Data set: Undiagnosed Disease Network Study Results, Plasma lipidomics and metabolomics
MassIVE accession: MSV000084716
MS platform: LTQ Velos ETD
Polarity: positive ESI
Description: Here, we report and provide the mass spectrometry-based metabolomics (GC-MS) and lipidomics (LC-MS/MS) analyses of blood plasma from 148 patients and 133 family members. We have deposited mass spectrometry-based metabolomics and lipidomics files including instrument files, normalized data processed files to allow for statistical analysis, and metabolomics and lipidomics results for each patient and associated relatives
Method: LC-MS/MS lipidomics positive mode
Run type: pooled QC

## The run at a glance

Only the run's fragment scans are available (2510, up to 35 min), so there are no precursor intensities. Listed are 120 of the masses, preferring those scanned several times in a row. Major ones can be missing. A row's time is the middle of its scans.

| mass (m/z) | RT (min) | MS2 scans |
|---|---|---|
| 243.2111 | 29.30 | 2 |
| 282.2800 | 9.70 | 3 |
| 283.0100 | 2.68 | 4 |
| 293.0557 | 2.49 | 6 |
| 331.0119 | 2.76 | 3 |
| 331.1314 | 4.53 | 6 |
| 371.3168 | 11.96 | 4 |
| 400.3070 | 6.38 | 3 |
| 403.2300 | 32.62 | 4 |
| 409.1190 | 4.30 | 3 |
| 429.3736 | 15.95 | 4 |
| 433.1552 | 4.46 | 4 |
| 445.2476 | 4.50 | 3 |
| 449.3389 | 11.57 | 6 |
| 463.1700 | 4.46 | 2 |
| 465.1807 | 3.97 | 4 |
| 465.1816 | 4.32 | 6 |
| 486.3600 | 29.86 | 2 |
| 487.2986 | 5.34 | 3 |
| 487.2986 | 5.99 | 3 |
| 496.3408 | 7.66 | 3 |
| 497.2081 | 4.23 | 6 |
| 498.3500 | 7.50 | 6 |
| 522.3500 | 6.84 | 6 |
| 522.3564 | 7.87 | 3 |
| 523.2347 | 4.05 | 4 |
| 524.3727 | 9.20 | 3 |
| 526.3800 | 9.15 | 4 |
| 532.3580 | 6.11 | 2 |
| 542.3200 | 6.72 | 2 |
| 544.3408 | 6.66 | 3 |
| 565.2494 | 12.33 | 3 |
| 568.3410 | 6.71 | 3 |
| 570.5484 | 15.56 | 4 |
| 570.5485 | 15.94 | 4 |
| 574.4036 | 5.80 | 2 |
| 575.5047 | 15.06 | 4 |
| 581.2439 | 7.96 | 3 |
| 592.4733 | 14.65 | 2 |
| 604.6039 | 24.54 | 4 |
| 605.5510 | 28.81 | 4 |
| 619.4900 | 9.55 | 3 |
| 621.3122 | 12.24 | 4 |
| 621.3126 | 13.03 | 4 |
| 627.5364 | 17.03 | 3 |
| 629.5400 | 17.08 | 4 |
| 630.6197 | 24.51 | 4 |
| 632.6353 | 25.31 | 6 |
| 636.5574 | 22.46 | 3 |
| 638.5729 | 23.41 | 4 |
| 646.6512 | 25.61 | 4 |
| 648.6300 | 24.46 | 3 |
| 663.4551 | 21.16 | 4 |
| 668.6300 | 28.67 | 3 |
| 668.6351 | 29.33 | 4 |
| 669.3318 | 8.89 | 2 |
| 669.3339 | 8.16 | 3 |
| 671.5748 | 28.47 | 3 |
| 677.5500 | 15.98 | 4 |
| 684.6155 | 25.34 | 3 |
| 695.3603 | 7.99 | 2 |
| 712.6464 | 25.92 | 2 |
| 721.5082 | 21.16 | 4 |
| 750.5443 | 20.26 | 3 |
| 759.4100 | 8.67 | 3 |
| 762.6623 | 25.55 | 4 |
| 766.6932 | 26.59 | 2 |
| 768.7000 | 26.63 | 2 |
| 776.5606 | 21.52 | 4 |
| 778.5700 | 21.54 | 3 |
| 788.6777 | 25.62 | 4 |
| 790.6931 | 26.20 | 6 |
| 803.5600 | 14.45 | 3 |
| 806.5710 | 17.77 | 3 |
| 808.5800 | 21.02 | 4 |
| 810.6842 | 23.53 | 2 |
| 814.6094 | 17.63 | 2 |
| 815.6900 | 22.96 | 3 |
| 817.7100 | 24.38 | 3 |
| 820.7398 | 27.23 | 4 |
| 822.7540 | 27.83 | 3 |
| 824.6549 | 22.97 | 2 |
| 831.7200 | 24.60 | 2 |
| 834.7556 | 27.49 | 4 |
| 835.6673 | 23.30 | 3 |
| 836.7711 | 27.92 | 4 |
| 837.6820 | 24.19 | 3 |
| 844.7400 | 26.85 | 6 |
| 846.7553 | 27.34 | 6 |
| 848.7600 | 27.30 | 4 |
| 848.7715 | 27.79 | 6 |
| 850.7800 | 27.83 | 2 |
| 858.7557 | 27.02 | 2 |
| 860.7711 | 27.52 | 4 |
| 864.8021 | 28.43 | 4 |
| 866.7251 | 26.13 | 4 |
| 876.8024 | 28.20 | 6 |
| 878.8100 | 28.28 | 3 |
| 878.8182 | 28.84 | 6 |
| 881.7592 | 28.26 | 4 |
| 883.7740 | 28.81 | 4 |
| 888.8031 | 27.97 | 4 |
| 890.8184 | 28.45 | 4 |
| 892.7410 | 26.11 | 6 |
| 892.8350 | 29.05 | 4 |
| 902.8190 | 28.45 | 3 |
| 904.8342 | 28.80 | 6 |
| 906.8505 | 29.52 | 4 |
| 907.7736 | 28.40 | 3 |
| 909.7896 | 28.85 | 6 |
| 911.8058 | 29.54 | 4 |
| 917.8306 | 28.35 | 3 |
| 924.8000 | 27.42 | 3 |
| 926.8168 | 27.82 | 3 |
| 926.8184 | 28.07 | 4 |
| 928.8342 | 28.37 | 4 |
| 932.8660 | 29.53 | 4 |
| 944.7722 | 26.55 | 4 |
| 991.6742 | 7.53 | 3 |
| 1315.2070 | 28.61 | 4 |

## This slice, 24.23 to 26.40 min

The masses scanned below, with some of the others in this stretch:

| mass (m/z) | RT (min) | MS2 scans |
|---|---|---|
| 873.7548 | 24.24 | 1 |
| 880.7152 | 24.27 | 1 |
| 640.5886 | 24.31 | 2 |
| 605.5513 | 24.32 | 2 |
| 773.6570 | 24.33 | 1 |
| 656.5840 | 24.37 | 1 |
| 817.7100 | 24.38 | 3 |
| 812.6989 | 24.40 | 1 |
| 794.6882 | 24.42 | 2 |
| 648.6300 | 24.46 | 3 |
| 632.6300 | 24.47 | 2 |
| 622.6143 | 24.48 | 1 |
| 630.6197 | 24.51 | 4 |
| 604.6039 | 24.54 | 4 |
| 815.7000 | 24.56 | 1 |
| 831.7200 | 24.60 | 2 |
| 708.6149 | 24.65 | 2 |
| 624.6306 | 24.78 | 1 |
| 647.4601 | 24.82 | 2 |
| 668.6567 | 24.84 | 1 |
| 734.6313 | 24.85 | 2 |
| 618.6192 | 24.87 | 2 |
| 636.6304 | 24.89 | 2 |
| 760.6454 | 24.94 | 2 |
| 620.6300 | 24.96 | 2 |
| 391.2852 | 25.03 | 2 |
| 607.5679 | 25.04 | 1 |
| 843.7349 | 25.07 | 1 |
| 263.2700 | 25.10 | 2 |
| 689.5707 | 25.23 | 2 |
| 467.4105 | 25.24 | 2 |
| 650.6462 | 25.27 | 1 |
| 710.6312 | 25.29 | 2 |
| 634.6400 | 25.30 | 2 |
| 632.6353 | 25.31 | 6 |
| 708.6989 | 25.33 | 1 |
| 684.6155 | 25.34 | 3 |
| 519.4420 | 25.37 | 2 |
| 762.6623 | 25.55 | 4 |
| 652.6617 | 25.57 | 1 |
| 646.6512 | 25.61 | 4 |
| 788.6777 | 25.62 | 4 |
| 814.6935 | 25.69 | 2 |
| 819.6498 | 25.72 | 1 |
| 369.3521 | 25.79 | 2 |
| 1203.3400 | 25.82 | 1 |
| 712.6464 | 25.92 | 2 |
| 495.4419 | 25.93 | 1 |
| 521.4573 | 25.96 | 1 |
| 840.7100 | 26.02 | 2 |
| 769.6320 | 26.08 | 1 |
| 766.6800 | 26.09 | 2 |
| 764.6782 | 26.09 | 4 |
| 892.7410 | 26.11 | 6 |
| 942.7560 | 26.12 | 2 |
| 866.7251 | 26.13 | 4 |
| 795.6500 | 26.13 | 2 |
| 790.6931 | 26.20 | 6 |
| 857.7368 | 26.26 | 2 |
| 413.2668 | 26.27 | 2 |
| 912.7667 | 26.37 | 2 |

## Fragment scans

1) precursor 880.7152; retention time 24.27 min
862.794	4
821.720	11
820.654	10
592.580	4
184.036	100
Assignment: The ion is C52H99NO7P+. This scan alone may not settle the call.

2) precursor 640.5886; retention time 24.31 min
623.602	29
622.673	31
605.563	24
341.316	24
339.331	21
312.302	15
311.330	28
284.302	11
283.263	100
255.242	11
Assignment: Ion formula probably C39H78NO5+.

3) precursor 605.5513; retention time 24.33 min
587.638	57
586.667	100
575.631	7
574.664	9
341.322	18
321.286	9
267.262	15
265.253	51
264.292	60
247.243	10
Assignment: Ion formula probably C39H73O4+.

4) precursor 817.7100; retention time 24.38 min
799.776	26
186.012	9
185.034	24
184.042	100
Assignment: Ion formula probably C47H96N2O6P+. What was isolated is the M+2 isotope of that ion.

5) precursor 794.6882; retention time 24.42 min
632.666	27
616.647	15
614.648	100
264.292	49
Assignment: The ion is C48H92NO7+. This scan alone may not settle the call.

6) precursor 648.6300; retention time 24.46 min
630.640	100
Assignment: The ion is C42H82NO3+. This scan alone may not settle the call. Some main peaks are unassigned, so the spectrum may be mixed.

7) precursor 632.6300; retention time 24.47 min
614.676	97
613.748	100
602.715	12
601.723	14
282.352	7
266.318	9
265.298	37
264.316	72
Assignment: Likely inorganic or metal-containing ion. Confidence 0.80.

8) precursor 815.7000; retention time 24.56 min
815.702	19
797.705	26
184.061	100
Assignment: Ion formula probably C47H96N2O6P+.

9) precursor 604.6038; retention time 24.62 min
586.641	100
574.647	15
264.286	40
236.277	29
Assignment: Ion formula probably C40H78NO2+. This scan alone may not settle the call. Some main peaks are unassigned, so the spectrum may be mixed.

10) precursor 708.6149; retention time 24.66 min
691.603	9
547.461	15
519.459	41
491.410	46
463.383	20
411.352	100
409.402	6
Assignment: The ion is C43H82NO6+.

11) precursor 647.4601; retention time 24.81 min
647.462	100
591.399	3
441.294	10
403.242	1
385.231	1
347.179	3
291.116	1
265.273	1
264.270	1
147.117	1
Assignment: Likely formula C42H63O3P ([M+H]+, ion C42H64O3P+). Confidence 0.96. Class: Benzene and substituted derivatives.
Peak formulas, by exact mass:
  147.117: C11H15+
  291.116: C16H20O3P+
  347.179: C20H28O3P+
  403.242: C24H36O3P+
  591.399: C38H56O3P+ loss of C4H8
  647.462: precursor
Candidates for C42H63O3P [M+H]+, with the chance of each:
  Irgafos 168, CC(C)(C)c1ccc(OP(Oc2ccc(C(C)(C)C)cc2C(C)(C)C)Oc2ccc(C(C)(C)C)cc2C(C)(C)C)c(C(C)(C)C)c1, p=0.42
  tris(3,5-ditert-butylphenyl) phosphite, CC(C)(C)c1cc(OP(Oc2cc(C(C)(C)C)cc(C(C)(C)C)c2)Oc2cc(C(C)(C)C)cc(C(C)(C)C)c2)cc(C(C)(C)C)c1, p=0.03
  something else, p=0.55

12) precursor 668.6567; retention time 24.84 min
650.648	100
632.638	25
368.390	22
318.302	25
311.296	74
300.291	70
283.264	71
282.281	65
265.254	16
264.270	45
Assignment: Probably Cer 42:0;O3, C42H85NO4, as [M+H]+. Confidence 0.75.
Peak formulas, by exact mass:
  264.270: C18H34N+
  265.254: C18H33O+
  282.281: C18H36NO+
  283.264: C18H35O2+
  300.291: C18H38NO2+
  311.296: C20H39O2+
  318.302: C18H40NO3+
  368.390: C24H50NO+
  632.638: C42H82NO2+ loss of 2 H2O
  650.648: C42H84NO3+ loss of H2O

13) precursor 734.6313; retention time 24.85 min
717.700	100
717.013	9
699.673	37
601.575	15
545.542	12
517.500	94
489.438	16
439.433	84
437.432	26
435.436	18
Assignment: Ion formula probably C45H84NO6+.

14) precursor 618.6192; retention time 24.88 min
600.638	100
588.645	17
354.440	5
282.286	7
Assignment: Ion formula probably C41H80NO2+. This scan alone may not settle the call. Some main peaks are unassigned, so the spectrum may be mixed.

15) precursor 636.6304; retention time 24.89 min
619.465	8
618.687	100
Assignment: The ion is C41H82NO3+. This scan alone may not settle the call. Some main peaks are unassigned, so the spectrum may be mixed.

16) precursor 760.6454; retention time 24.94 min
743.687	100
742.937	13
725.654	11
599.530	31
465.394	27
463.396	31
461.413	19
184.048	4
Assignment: The ion is C47H86NO6+. This scan alone may not settle the call. Some main peaks are unassigned, so the spectrum may be mixed.

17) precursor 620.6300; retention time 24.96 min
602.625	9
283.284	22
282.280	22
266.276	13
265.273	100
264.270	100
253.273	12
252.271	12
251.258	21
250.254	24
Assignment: Likely inorganic or metal-containing ion. This scan alone may not settle the call. Confidence 0.78.

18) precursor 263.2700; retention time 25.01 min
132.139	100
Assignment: Ion formula probably C14H35N2O2+. Confidence 0.74.
Peak formulas, by exact mass:
  132.139: C7H18NO+

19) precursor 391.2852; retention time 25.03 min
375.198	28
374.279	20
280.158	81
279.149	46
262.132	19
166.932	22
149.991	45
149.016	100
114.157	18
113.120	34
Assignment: The ion is C24H39O4+. This scan alone may not settle the call. Some main peaks are unassigned, so the spectrum may be mixed.

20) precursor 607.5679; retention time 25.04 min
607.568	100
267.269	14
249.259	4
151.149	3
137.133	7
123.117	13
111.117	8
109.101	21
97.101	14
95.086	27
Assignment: The ion is C39H75O4+. Confidence 1.00. Class: Glycerolipids.
Peak formulas, by exact mass:
  95.086: C7H11+
  97.101: C7H13+
  109.101: C8H13+
  111.117: C8H15+
  123.117: C9H15+
  137.133: C10H17+
  151.149: C11H19+
  249.259: C18H33+
  267.269: C18H35O+
  607.568: precursor

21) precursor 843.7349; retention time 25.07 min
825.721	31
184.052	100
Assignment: Probably SM 44:1;O2, C49H99N2O6P, as [M+H]+. This scan alone may not settle the call. Confidence 0.79.
Peak formulas, by exact mass:
  825.721: C49H98N2O5P+ loss of H2O

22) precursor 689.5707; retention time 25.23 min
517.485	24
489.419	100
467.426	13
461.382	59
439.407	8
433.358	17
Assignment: The ion is C41H78NaO6+. This scan alone may not settle the call.

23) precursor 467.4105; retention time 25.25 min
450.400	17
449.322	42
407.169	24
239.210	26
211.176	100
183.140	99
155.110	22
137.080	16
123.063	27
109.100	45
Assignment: Ion formula probably C29H55O4+. This scan alone may not settle the call.

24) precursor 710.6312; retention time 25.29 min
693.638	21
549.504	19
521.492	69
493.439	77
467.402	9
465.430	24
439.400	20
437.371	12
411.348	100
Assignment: Likely formula C43H80O6 ([M+NH4]+, ion C43H84NO6+).

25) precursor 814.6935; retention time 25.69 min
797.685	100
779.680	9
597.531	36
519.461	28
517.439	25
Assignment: Ion formula probably C51H92NO6+.

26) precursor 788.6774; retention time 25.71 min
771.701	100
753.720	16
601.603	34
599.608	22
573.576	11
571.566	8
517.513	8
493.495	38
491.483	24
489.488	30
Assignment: The ion is C49H90NO6+. This scan alone may not settle the call.

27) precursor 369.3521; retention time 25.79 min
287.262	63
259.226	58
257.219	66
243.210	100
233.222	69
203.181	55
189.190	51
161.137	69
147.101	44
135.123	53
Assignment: Ion formula probably C27H45+. Some main peaks are unassigned, so the spectrum may be mixed.

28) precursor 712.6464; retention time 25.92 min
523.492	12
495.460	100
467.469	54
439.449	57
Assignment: The ion is C43H86NO6+. This scan alone may not settle the call.

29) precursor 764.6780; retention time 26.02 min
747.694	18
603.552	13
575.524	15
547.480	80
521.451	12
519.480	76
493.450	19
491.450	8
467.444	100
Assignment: Ion formula probably C47H90NO6+. Confidence 0.89.
Peak formulas, by exact mass:
  519.480: C34H63O3+
  575.524: C34H71O6+

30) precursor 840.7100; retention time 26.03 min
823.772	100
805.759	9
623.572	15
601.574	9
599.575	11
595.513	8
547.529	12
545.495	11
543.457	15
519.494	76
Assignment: Ion formula probably C53H94NO6+.

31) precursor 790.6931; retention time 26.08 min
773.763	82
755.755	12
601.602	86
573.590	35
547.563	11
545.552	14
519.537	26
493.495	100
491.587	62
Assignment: The ion is C49H92NO6+. This scan alone may not settle the call.

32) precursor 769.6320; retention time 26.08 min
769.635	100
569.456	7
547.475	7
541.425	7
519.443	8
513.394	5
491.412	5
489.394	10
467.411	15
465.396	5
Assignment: Likely formula C47H86O6 ([M+Na]+, ion C47H86NaO6+). Confidence 0.93. Class: Glycerolipids.
Peak formulas, by exact mass:
  465.396: C29H53O4+
  467.411: C29H55O4+
  491.412: C31H55O4+
  513.394: C31H54NaO4+
  519.443: C33H59O4+
  541.425: C33H58NaO4+
  547.475: C35H63O4+
  569.456: C35H62NaO4+
  769.635: precursor

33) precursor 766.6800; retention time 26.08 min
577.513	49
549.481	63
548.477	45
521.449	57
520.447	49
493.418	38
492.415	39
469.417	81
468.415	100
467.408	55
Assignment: Unknown.

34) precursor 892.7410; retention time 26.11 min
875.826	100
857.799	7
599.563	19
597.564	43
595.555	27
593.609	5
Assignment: The ion is C57H98NO6+. This scan alone may not settle the call. Some main peaks are unassigned, so the spectrum may be mixed.

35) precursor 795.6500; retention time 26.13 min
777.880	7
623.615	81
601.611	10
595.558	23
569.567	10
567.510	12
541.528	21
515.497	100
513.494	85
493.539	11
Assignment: Ion formula probably C49H88NaO6+. This scan alone may not settle the call.

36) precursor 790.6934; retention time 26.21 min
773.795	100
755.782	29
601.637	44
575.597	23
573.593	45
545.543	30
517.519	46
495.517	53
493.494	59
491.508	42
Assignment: The ion is C49H92NO6+. This scan alone may not settle the call.

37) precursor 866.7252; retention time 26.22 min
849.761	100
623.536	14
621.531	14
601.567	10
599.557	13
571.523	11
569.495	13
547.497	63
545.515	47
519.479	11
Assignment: The ion is C55H96NO6+. Confidence 0.92. Class: Glycerolipids.
Peak formulas, by exact mass:
  519.479: C34H63O3+
  545.515: C33H69O5+
  547.497: C32H67O6+
  569.495: C38H65O3+
  599.557: C44H71+

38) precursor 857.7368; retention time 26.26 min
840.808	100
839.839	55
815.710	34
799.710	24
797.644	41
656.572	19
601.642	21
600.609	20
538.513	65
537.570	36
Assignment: Ion formula probably C53H97N2O6+. Another ion of the same compound would help confirm this.

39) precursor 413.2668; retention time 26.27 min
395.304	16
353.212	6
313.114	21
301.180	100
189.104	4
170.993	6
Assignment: Likely formula C24H38O4 ([M+Na]+, ion C24H38NaO4+). Confidence 0.70. Class: Phenol esters.
Peak formulas, by exact mass:
  301.180: C19H25O3+

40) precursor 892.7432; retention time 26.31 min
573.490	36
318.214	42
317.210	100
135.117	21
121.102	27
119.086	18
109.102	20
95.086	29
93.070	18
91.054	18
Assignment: The ion is C57H98NO6+. Confidence 0.91. Class: Glycerolipids.
Peak formulas, by exact mass:
  91.054: C7H7+
  93.070: C7H9+
  95.086: C7H11+
  109.102: C8H13+
  119.086: C9H11+
  121.102: C9H13+
  135.117: C10H15+
  573.490: C37H65O4+

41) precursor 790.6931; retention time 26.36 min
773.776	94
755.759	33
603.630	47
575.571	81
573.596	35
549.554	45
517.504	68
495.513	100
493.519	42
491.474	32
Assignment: Ion formula probably C49H92NO6+.

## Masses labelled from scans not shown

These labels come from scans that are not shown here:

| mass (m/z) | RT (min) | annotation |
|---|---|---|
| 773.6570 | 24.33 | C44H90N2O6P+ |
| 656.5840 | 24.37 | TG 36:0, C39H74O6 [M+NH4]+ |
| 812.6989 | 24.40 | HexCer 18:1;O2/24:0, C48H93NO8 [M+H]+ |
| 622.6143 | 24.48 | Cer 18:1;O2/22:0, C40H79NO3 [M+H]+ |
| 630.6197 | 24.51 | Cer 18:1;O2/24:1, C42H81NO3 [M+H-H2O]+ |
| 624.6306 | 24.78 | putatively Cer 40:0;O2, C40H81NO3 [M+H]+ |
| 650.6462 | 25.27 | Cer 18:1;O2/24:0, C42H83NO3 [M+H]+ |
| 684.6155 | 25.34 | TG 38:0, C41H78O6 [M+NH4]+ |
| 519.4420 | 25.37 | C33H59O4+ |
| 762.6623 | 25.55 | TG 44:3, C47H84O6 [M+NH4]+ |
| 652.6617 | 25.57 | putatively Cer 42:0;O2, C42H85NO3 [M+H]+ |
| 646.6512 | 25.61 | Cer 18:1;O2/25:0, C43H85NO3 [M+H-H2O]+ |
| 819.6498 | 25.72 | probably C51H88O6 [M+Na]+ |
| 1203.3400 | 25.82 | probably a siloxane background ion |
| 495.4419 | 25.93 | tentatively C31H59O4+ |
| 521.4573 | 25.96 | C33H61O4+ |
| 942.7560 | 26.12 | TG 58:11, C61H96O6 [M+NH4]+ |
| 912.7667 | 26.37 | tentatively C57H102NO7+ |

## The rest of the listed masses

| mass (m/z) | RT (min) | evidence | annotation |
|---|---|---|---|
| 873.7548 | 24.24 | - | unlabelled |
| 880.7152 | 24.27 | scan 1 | probably C52H99NO7P+ |
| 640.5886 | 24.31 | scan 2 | tentatively C39H78NO5+ |
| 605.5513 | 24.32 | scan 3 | tentatively C39H73O4+ |
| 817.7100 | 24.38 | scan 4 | perhaps an isotope peak of C47H96N2O6P+ |
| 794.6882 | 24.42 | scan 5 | probably C48H92NO7+ |
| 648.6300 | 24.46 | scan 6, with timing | probably [M+H]+ of the molecule that gives 630.6197 (Cer 18:1;O2/24:1) |
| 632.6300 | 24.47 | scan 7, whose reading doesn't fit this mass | unlabelled |
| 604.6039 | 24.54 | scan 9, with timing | probably [M+H-H2O]+ of the molecule that gives 622.6143 (Cer 18:1;O2/22:0) |
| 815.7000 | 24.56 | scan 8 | tentatively C47H96N2O6P+ |
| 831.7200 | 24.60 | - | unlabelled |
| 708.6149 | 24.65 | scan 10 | probably C43H82NO6+ |
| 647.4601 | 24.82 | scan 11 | probably C42H63O3P [M+H]+ |
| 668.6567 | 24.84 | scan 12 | likely Cer 42:0;O3, C42H85NO4 [M+H]+ |
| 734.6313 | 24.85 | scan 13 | tentatively C45H84NO6+ |
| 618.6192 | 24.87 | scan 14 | tentatively C41H80NO2+ (the spectrum may be mixed) |
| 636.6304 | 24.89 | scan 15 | probably C41H82NO3+ (the spectrum may be mixed) |
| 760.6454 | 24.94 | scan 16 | probably C47H86NO6+ (the spectrum may be mixed) |
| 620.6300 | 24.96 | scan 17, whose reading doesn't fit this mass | unlabelled |
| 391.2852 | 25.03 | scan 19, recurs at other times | probably C24H39O4+ (the spectrum may be mixed) (perhaps background, or a peak's tail) |
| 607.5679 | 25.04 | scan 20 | C39H75O4+ |
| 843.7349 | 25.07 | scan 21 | likely SM 44:1;O2, C49H99N2O6P [M+H]+ |
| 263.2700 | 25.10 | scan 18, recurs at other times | tentatively C14H35N2O2+ (perhaps background, or a peak's tail) |
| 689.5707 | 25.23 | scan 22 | probably C41H78NaO6+ |
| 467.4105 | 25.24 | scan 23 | tentatively C29H55O4+ |
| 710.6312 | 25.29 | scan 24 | probably C43H80O6 [M+NH4]+ |
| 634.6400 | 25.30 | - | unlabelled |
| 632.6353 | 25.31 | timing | probably [M+H-H2O]+ of the molecule that gives 650.6462 (Cer 18:1;O2/24:0) |
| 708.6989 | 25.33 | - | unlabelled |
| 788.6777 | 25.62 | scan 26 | probably C49H90NO6+ |
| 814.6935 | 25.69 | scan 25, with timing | probably [M+NH4]+ of the molecule that gives 819.6498 (C51H88O6) |
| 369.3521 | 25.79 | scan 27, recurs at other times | tentatively C27H45+ (the spectrum may be mixed) (perhaps background, or a peak's tail) |
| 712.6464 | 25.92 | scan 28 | probably C43H86NO6+ |
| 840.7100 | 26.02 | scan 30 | tentatively C53H94NO6+ |
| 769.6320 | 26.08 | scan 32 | probably C47H86O6 [M+Na]+ |
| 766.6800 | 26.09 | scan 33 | unlabelled |
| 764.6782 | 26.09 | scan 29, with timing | probably [M+NH4]+ of the molecule that gives 769.6320 (C47H86O6) |
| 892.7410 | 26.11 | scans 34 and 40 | probably C57H98NO6+ (the spectrum may be mixed) |
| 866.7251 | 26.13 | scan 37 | C55H96NO6+ |
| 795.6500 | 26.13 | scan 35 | tentatively C49H88NaO6+ |
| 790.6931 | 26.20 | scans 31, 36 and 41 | probably C49H92NO6+ |
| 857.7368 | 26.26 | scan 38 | tentatively C53H97N2O6+ |
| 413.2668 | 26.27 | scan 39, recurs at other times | probably C24H38O4 [M+Na]+ (perhaps background, or a peak's tail) |

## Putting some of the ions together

- At 24.48 min, 2 masses probably come from one molecule, Cer 18:1;O2/22:0 (C40H79NO3): 622.6143 [M+H]+ and 604.6039 [M+H-H2O]+.
- At 24.51 min, 2 masses probably come from one molecule, Cer 18:1;O2/24:1 (C42H81NO3): 630.6197 [M+H-H2O]+ and 648.6300 [M+H]+.
- At 25.27 min, 2 masses probably come from one molecule, Cer 18:1;O2/24:0 (C42H83NO3): 650.6462 [M+H]+ and 632.6353 [M+H-H2O]+.
- At 25.72 min, 2 masses probably come from one molecule, C51H88O6: 819.6498 [M+Na]+ and 814.6935 [M+NH4]+.
- At 26.08 min, 2 masses probably come from one molecule, C47H86O6: 769.6320 [M+Na]+ and 764.6782 [M+NH4]+.